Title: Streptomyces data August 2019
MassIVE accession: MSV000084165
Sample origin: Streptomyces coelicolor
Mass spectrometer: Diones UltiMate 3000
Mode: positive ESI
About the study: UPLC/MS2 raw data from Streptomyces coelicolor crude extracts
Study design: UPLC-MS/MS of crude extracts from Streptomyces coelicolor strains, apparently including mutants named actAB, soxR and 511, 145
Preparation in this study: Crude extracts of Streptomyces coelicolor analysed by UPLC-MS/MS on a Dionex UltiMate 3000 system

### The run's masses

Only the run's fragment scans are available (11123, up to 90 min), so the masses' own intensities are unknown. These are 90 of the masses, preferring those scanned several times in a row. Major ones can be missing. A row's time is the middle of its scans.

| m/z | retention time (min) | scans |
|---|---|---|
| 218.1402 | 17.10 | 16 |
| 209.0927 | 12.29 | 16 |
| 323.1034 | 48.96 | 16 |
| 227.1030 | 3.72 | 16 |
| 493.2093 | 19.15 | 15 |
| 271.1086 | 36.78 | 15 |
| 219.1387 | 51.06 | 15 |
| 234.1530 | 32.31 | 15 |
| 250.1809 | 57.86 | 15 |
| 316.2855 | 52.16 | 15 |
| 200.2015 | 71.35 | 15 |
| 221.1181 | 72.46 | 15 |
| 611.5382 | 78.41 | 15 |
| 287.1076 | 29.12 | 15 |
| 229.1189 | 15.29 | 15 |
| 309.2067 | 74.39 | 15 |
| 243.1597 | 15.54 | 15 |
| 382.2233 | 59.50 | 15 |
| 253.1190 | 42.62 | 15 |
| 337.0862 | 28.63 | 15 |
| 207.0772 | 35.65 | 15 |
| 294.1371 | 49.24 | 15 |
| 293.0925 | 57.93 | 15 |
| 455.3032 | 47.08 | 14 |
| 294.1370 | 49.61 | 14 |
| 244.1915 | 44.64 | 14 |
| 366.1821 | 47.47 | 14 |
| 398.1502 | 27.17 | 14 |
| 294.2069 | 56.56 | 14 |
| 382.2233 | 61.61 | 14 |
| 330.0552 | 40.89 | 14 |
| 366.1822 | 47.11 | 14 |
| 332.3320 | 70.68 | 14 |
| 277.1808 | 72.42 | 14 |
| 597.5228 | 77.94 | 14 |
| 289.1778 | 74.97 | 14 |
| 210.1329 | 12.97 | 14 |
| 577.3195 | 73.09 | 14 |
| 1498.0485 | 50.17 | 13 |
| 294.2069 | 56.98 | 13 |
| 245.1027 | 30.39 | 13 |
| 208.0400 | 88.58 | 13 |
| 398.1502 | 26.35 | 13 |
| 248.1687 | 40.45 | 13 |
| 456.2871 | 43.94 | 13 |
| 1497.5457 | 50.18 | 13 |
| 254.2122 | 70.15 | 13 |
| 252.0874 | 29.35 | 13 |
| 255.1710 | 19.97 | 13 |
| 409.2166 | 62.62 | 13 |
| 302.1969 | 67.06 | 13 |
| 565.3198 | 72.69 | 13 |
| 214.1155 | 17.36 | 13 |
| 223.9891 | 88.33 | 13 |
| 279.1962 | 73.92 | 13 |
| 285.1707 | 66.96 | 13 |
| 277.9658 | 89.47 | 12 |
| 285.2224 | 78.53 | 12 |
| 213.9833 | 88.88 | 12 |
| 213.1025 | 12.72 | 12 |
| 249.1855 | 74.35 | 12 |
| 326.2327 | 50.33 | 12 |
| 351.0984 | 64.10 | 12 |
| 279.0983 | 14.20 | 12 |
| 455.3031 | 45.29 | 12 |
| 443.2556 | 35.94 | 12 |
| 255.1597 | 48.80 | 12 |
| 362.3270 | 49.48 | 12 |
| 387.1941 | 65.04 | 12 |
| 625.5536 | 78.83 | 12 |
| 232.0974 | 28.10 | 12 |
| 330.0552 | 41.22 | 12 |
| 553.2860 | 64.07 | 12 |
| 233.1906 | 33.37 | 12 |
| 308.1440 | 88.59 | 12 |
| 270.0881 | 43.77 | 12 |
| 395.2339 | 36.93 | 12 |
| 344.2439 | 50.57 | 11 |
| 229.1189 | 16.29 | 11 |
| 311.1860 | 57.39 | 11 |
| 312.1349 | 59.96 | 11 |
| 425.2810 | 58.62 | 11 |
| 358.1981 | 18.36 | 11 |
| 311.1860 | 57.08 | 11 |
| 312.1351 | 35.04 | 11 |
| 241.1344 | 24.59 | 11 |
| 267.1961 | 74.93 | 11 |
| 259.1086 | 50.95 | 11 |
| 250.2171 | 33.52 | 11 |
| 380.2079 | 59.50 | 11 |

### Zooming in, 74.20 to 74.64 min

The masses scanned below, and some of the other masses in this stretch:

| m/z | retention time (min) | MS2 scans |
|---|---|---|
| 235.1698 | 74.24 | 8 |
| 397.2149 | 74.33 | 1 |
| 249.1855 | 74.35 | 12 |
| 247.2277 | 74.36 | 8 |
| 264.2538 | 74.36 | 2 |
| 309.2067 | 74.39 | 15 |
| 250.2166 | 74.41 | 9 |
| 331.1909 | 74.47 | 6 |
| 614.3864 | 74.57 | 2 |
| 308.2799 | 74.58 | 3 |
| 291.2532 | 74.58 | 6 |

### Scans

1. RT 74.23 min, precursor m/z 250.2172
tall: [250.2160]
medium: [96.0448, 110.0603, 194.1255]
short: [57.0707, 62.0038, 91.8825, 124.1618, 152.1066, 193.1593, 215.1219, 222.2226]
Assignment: Composition C16H28NO+; not identified further.
Assigned peaks: m/z 250.2160 C16H28NO+ (precursor); m/z 222.2226 C15H28N+; m/z 193.1593 C13H21O+; m/z 152.1066 C9H14NO+; m/z 110.0603 C6H8NO+; m/z 96.0448 C5H6NO+; m/z 57.0707 C4H9+

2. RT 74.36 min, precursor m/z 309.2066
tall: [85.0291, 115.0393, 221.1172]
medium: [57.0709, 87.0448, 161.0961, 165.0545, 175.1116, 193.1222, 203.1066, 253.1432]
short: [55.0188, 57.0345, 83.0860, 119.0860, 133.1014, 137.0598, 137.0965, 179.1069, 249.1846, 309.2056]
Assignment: C18H29O4+; most likely C18H28O4 as [M+H]+. No structure assigned.
Assigned peaks: m/z 309.2056 C18H29O4+ (precursor); m/z 253.1432 C14H21O4+; m/z 221.1172 C13H17O3+; m/z 193.1222 C12H17O2+; m/z 179.1069 C11H15O2+; m/z 175.1116 C12H15O+; m/z 165.0545 C9H9O3+; m/z 161.0961 C11H13O+; m/z 133.1014 C10H13+; m/z 115.0393 C5H7O3+; m/z 87.0448 C4H7O2+; m/z 85.0291 C4H5O2+; m/z 57.0709 C4H9+; m/z 55.0188 C3H3O+

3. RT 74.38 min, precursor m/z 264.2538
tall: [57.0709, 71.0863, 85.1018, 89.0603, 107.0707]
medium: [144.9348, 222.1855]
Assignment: C14H34NO3+; most likely C14H30O3 as [M+NH4]+. No structure assigned. Likely class: Organooxygen compounds.
Assigned peaks: m/z 107.0707 C4H11O3+; m/z 85.1018 C6H13+; m/z 71.0863 C5H11+; m/z 57.0709 C4H9+
Structure candidates for C14H30O3 [M+NH4]+, most likely first: 2-(2-decoxyethoxy)ethanol, CCCCCCCCCCOCCOCCO: 0.13; 2-[2-(7-methylnonoxy)ethoxy]ethanol, CCC(C)CCCCCCOCCOCCO: 0.10; 2-[2-(8-methylnonoxy)ethoxy]ethanol, CC(C)CCCCCCCOCCOCCO: 0.05; 2-[2-(3-methylnonoxy)ethoxy]ethanol, CCCCCCC(C)CCOCCOCCO: 0.03; CC(C)CCCC(C)CCOCCOCCO (in silico): 0.03; something else: 0.66

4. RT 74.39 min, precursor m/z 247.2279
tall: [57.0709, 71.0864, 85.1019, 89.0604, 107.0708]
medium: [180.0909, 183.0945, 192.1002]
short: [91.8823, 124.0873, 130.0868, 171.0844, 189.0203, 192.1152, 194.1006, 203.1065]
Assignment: Appears at about the same time as scan 3, and together they fit one molecule, C14H30O3, as [M+NH4]+ there and [M+H]+ here. [M+H]+ of C14H30O3; a weak lead is 2-(2-decoxyethoxy)ethanol, CCCCCCCCCCOCCOCCO or something close to it. Likely class: Organooxygen compounds.
Assigned peaks: m/z 107.0708 C4H11O3+; m/z 85.1019 C6H13+; m/z 71.0864 C5H11+; m/z 57.0709 C4H9+

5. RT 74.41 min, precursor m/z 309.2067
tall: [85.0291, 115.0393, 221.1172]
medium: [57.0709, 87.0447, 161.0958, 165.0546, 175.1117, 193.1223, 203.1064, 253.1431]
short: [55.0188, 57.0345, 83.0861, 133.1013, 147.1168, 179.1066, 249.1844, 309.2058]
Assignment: C18H29O4+; most likely C18H28O4 as [M+H]+. No structure assigned.
Assigned peaks: m/z 309.2058 C18H29O4+ (precursor); m/z 253.1431 C14H21O4+; m/z 221.1172 C13H17O3+; m/z 193.1223 C12H17O2+; m/z 175.1117 C12H15O+; m/z 165.0546 C9H9O3+; m/z 161.0958 C11H13O+; m/z 115.0393 C5H7O3+; m/z 87.0447 C4H7O2+; m/z 85.0291 C4H5O2+; m/z 57.0709 C4H9+; m/z 55.0188 C3H3O+

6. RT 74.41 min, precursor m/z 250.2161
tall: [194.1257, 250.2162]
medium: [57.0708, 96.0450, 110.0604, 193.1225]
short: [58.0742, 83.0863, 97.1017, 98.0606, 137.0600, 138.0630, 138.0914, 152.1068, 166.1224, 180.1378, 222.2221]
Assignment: Fragments with one fitting formula: 110.0604 C6H8NO+.

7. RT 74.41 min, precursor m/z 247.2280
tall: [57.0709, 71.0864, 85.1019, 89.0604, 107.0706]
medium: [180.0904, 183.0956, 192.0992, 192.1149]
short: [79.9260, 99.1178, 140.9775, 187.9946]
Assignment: Appears at about the same time as scan 3, and the two masses fit one molecule, C14H30O3, as [M+NH4]+ there and [M+H]+ here. [M+H]+ of C14H30O3; a weak lead is 2-(2-decoxyethoxy)ethanol, CCCCCCCCCCOCCOCCO or something close to it. Likely class: Organooxygen compounds.
Assigned peaks: m/z 107.0706 C4H11O3+; m/z 99.1178 C7H15+; m/z 85.1019 C6H13+; m/z 71.0864 C5H11+; m/z 57.0709 C4H9+

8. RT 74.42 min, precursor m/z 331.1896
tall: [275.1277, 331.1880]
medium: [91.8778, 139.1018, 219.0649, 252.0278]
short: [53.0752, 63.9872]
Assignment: Composition C18H28NaO4+; not identified further. Another ion of the same compound would help confirm this.

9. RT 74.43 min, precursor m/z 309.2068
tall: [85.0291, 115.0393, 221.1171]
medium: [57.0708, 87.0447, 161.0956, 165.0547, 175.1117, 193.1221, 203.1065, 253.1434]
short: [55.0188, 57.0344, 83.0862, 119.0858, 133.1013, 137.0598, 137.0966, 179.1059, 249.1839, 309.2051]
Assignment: C18H29O4+; most likely C18H28O4 as [M+H]+. No structure assigned.
Assigned peaks: m/z 309.2051 C18H29O4+ (precursor); m/z 253.1434 C14H21O4+; m/z 221.1171 C13H17O3+; m/z 193.1221 C12H17O2+; m/z 175.1117 C12H15O+; m/z 165.0547 C9H9O3+; m/z 161.0956 C11H13O+; m/z 133.1013 C10H13+; m/z 115.0393 C5H7O3+; m/z 87.0447 C4H7O2+; m/z 85.0291 C4H5O2+; m/z 57.0708 C4H9+; m/z 55.0188 C3H3O+

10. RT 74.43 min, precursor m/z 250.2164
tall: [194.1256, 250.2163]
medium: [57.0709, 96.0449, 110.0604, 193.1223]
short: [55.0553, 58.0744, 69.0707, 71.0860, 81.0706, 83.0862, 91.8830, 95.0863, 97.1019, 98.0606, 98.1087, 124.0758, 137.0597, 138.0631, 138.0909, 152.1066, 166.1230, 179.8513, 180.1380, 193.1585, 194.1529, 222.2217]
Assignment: Ion formula probably C16H28NO+. A better scan would help confirm this.

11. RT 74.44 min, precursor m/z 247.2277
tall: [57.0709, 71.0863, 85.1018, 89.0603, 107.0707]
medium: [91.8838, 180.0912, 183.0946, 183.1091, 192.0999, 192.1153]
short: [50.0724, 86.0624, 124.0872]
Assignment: Comes out with scan 3, and together they fit one molecule, C14H30O3, as [M+NH4]+ there and [M+H]+ here. So this ion is probably C14H31O3+.
Assigned peaks: m/z 107.0707 C4H11O3+; m/z 85.1018 C6H13+; m/z 71.0863 C5H11+; m/z 57.0709 C4H9+
Structure candidates for C14H30O3 [M+H]+, most likely first: 2-(2-decoxyethoxy)ethanol, CCCCCCCCCCOCCOCCO: 0.22; 2-[2-(8-methylnonoxy)ethoxy]ethanol, CC(C)CCCCCCCOCCOCCO: 0.03; something else: 0.75

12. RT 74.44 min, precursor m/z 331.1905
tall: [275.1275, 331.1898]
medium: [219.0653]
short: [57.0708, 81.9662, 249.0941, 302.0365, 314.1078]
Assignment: C20H27O4+; most likely C20H26O4 as [M+H]+. No structure assigned.
Assigned peaks: m/z 331.1898 C20H27O4+ (precursor); m/z 275.1275 C16H19O4+; m/z 219.0653 C12H11O4+; m/z 57.0708 C4H9+

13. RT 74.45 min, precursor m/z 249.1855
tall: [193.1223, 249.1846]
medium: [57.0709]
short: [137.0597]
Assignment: Likely 3',5'-Bis(tert-butyl)-4'-hydroxyacetophenone, CC(=O)c1cc(C(C)(C)C)c(O)c(C(C)(C)C)c1 (C16H24O2, [M+H]+).
Assigned peaks: m/z 249.1846 C16H25O2+ (precursor); m/z 193.1223 C12H17O2+; m/z 137.0597 C8H9O2+; m/z 57.0709 C4H9+
Structure candidates for C16H24O2 [M+H]+, most likely first: 3',5'-Bis(tert-butyl)-4'-hydroxyacetophenone, CC(=O)c1cc(C(C)(C)C)c(O)c(C(C)(C)C)c1: 0.76; 1-(3,5-ditert-butyl-2-hydroxyphenyl)ethanone, CC(=O)c1cc(C(C)(C)C)cc(C(C)(C)C)c1O: 0.03; 7-tert-butyl-2,2,8-trimethyl-3,4-dihydrochromen-6-ol, Cc1c2c(cc(O)c1C(C)(C)C)CCC(C)(C)O2: 0.03; something else: 0.18

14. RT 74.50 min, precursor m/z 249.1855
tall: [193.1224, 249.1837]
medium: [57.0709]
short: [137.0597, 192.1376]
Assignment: Likely 3',5'-Bis(tert-butyl)-4'-hydroxyacetophenone, CC(=O)c1cc(C(C)(C)C)c(O)c(C(C)(C)C)c1 (C16H24O2, [M+H]+).
Assigned peaks: m/z 249.1837 C16H25O2+ (precursor); m/z 193.1224 C12H17O2+; m/z 137.0597 C8H9O2+; m/z 57.0709 C4H9+
Structure candidates for C16H24O2 [M+H]+, most likely first: 3',5'-Bis(tert-butyl)-4'-hydroxyacetophenone, CC(=O)c1cc(C(C)(C)C)c(O)c(C(C)(C)C)c1: 0.76; 1-(3,5-ditert-butyl-2-hydroxyphenyl)ethanone, CC(=O)c1cc(C(C)(C)C)cc(C(C)(C)C)c1O: 0.03; 7-tert-butyl-2,2,8-trimethyl-3,4-dihydrochromen-6-ol, Cc1c2c(cc(O)c1C(C)(C)C)CCC(C)(C)O2: 0.03; something else: 0.18

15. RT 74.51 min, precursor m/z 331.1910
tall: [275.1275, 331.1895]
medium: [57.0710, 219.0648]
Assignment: C20H27O4+; most likely C20H26O4 as [M+H]+. No structure assigned.
Assigned peaks: m/z 331.1895 C20H27O4+ (precursor); m/z 275.1275 C16H19O4+; m/z 219.0648 C12H11O4+

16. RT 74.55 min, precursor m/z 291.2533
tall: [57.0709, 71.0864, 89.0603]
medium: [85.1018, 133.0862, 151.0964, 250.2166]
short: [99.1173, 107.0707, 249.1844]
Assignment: [M+H]+ of C16H34O4; a weak lead is 2-[2-(2-decoxyethoxy)ethoxy]ethanol, CCCCCCCCCCOCCOCCOCCO or something close to it. Likely class: Organooxygen compounds.
Assigned peaks: m/z 151.0964 C6H15O4+; m/z 107.0707 C4H11O3+; m/z 85.1018 C6H13+; m/z 71.0864 C5H11+; m/z 57.0709 C4H9+

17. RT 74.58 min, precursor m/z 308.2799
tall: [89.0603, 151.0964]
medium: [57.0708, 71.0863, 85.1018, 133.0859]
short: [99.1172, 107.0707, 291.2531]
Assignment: Elutes with scan 16, and together they fit one molecule, C16H34O4, as [M+H]+ there and [M+NH4]+ here. So this ion is probably C16H38NO4+.
Assigned peaks: m/z 151.0964 C6H15O4+; m/z 107.0707 C4H11O3+; m/z 85.1018 C6H13+; m/z 71.0863 C5H11+; m/z 57.0708 C4H9+
Structure candidates for C16H34O4 [M+NH4]+, most likely first: 2-[2-(2-decoxyethoxy)ethoxy]ethanol, CCCCCCCCCCOCCOCCOCCO: 0.49; 2-[2-[2-(8-methylnonoxy)ethoxy]ethoxy]ethanol, CC(C)CCCCCCCOCCOCCOCCO: 0.14; 2-[2-[2-(3-methylnonoxy)ethoxy]ethoxy]ethanol, CCCCCCC(C)CCOCCOCCOCCO: 0.06; 2-[2-[2-(7-methylnonoxy)ethoxy]ethoxy]ethanol, CCC(C)CCCCCCOCCOCCOCCO: 0.04; something else: 0.27

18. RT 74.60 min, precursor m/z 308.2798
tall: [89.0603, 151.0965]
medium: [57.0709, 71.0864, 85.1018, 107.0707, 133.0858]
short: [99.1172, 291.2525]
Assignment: Comes out with scan 16, and together they fit one molecule, C16H34O4, as [M+H]+ there and [M+NH4]+ here. That would make the ion C16H38NO4+.
Assigned peaks: m/z 151.0965 C6H15O4+; m/z 107.0707 C4H11O3+; m/z 85.1018 C6H13+; m/z 71.0864 C5H11+; m/z 57.0709 C4H9+
Structure candidates for C16H34O4 [M+NH4]+, most likely first: 2-[2-(2-decoxyethoxy)ethoxy]ethanol, CCCCCCCCCCOCCOCCOCCO: 0.49; 2-[2-[2-(8-methylnonoxy)ethoxy]ethoxy]ethanol, CC(C)CCCCCCCOCCOCCOCCO: 0.14; 2-[2-[2-(3-methylnonoxy)ethoxy]ethoxy]ethanol, CCCCCCC(C)CCOCCOCCOCCO: 0.06; 2-[2-[2-(7-methylnonoxy)ethoxy]ethoxy]ethanol, CCC(C)CCCCCCOCCOCCOCCO: 0.04; something else: 0.27

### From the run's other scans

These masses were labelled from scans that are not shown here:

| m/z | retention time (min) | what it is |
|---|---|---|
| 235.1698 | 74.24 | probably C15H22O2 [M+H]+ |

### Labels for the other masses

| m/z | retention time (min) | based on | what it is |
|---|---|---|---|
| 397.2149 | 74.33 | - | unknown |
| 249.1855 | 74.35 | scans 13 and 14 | likely 3',5'-Bis(tert-butyl)-4'-hydroxyacetophenone, C16H24O2 [M+H]+, usually a lab contaminant |
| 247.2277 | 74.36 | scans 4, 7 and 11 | tentatively 2-(2-decoxyethoxy)ethanol or an isomer, C14H30O3 [M+H]+, usually a lab contaminant |
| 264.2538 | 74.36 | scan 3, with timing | probably [M+NH4]+ of the molecule that gives 247.2277 (tentatively 2-(2-decoxyethoxy)ethanol or an isomer), usually a lab contaminant |
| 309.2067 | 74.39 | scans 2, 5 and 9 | probably C18H28O4 [M+H]+ |
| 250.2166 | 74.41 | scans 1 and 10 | C16H28NO+ |
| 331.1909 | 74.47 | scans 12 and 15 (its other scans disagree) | probably C20H26O4 [M+H]+ |
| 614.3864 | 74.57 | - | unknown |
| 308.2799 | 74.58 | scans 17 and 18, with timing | probably [M+NH4]+ of the molecule that gives 291.2532 (tentatively 2-[2-(2-decoxyethoxy)ethoxy]ethanol or an isomer), usually a lab contaminant |
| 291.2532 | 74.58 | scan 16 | tentatively 2-[2-(2-decoxyethoxy)ethoxy]ethanol or an isomer, C16H34O4 [M+H]+, usually a lab contaminant |

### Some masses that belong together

- At 74.36 min, 2 masses probably come from one molecule, tentatively 2-(2-decoxyethoxy)ethanol or an isomer (C14H30O3), usually a lab contaminant: 247.2277 [M+H]+ and 264.2538 [M+NH4]+.
- At 74.58 min, 2 masses probably come from one molecule, tentatively 2-[2-(2-decoxyethoxy)ethoxy]ethanol or an isomer (C16H34O4), usually a lab contaminant: 291.2532 [M+H]+ and 308.2799 [M+NH4]+.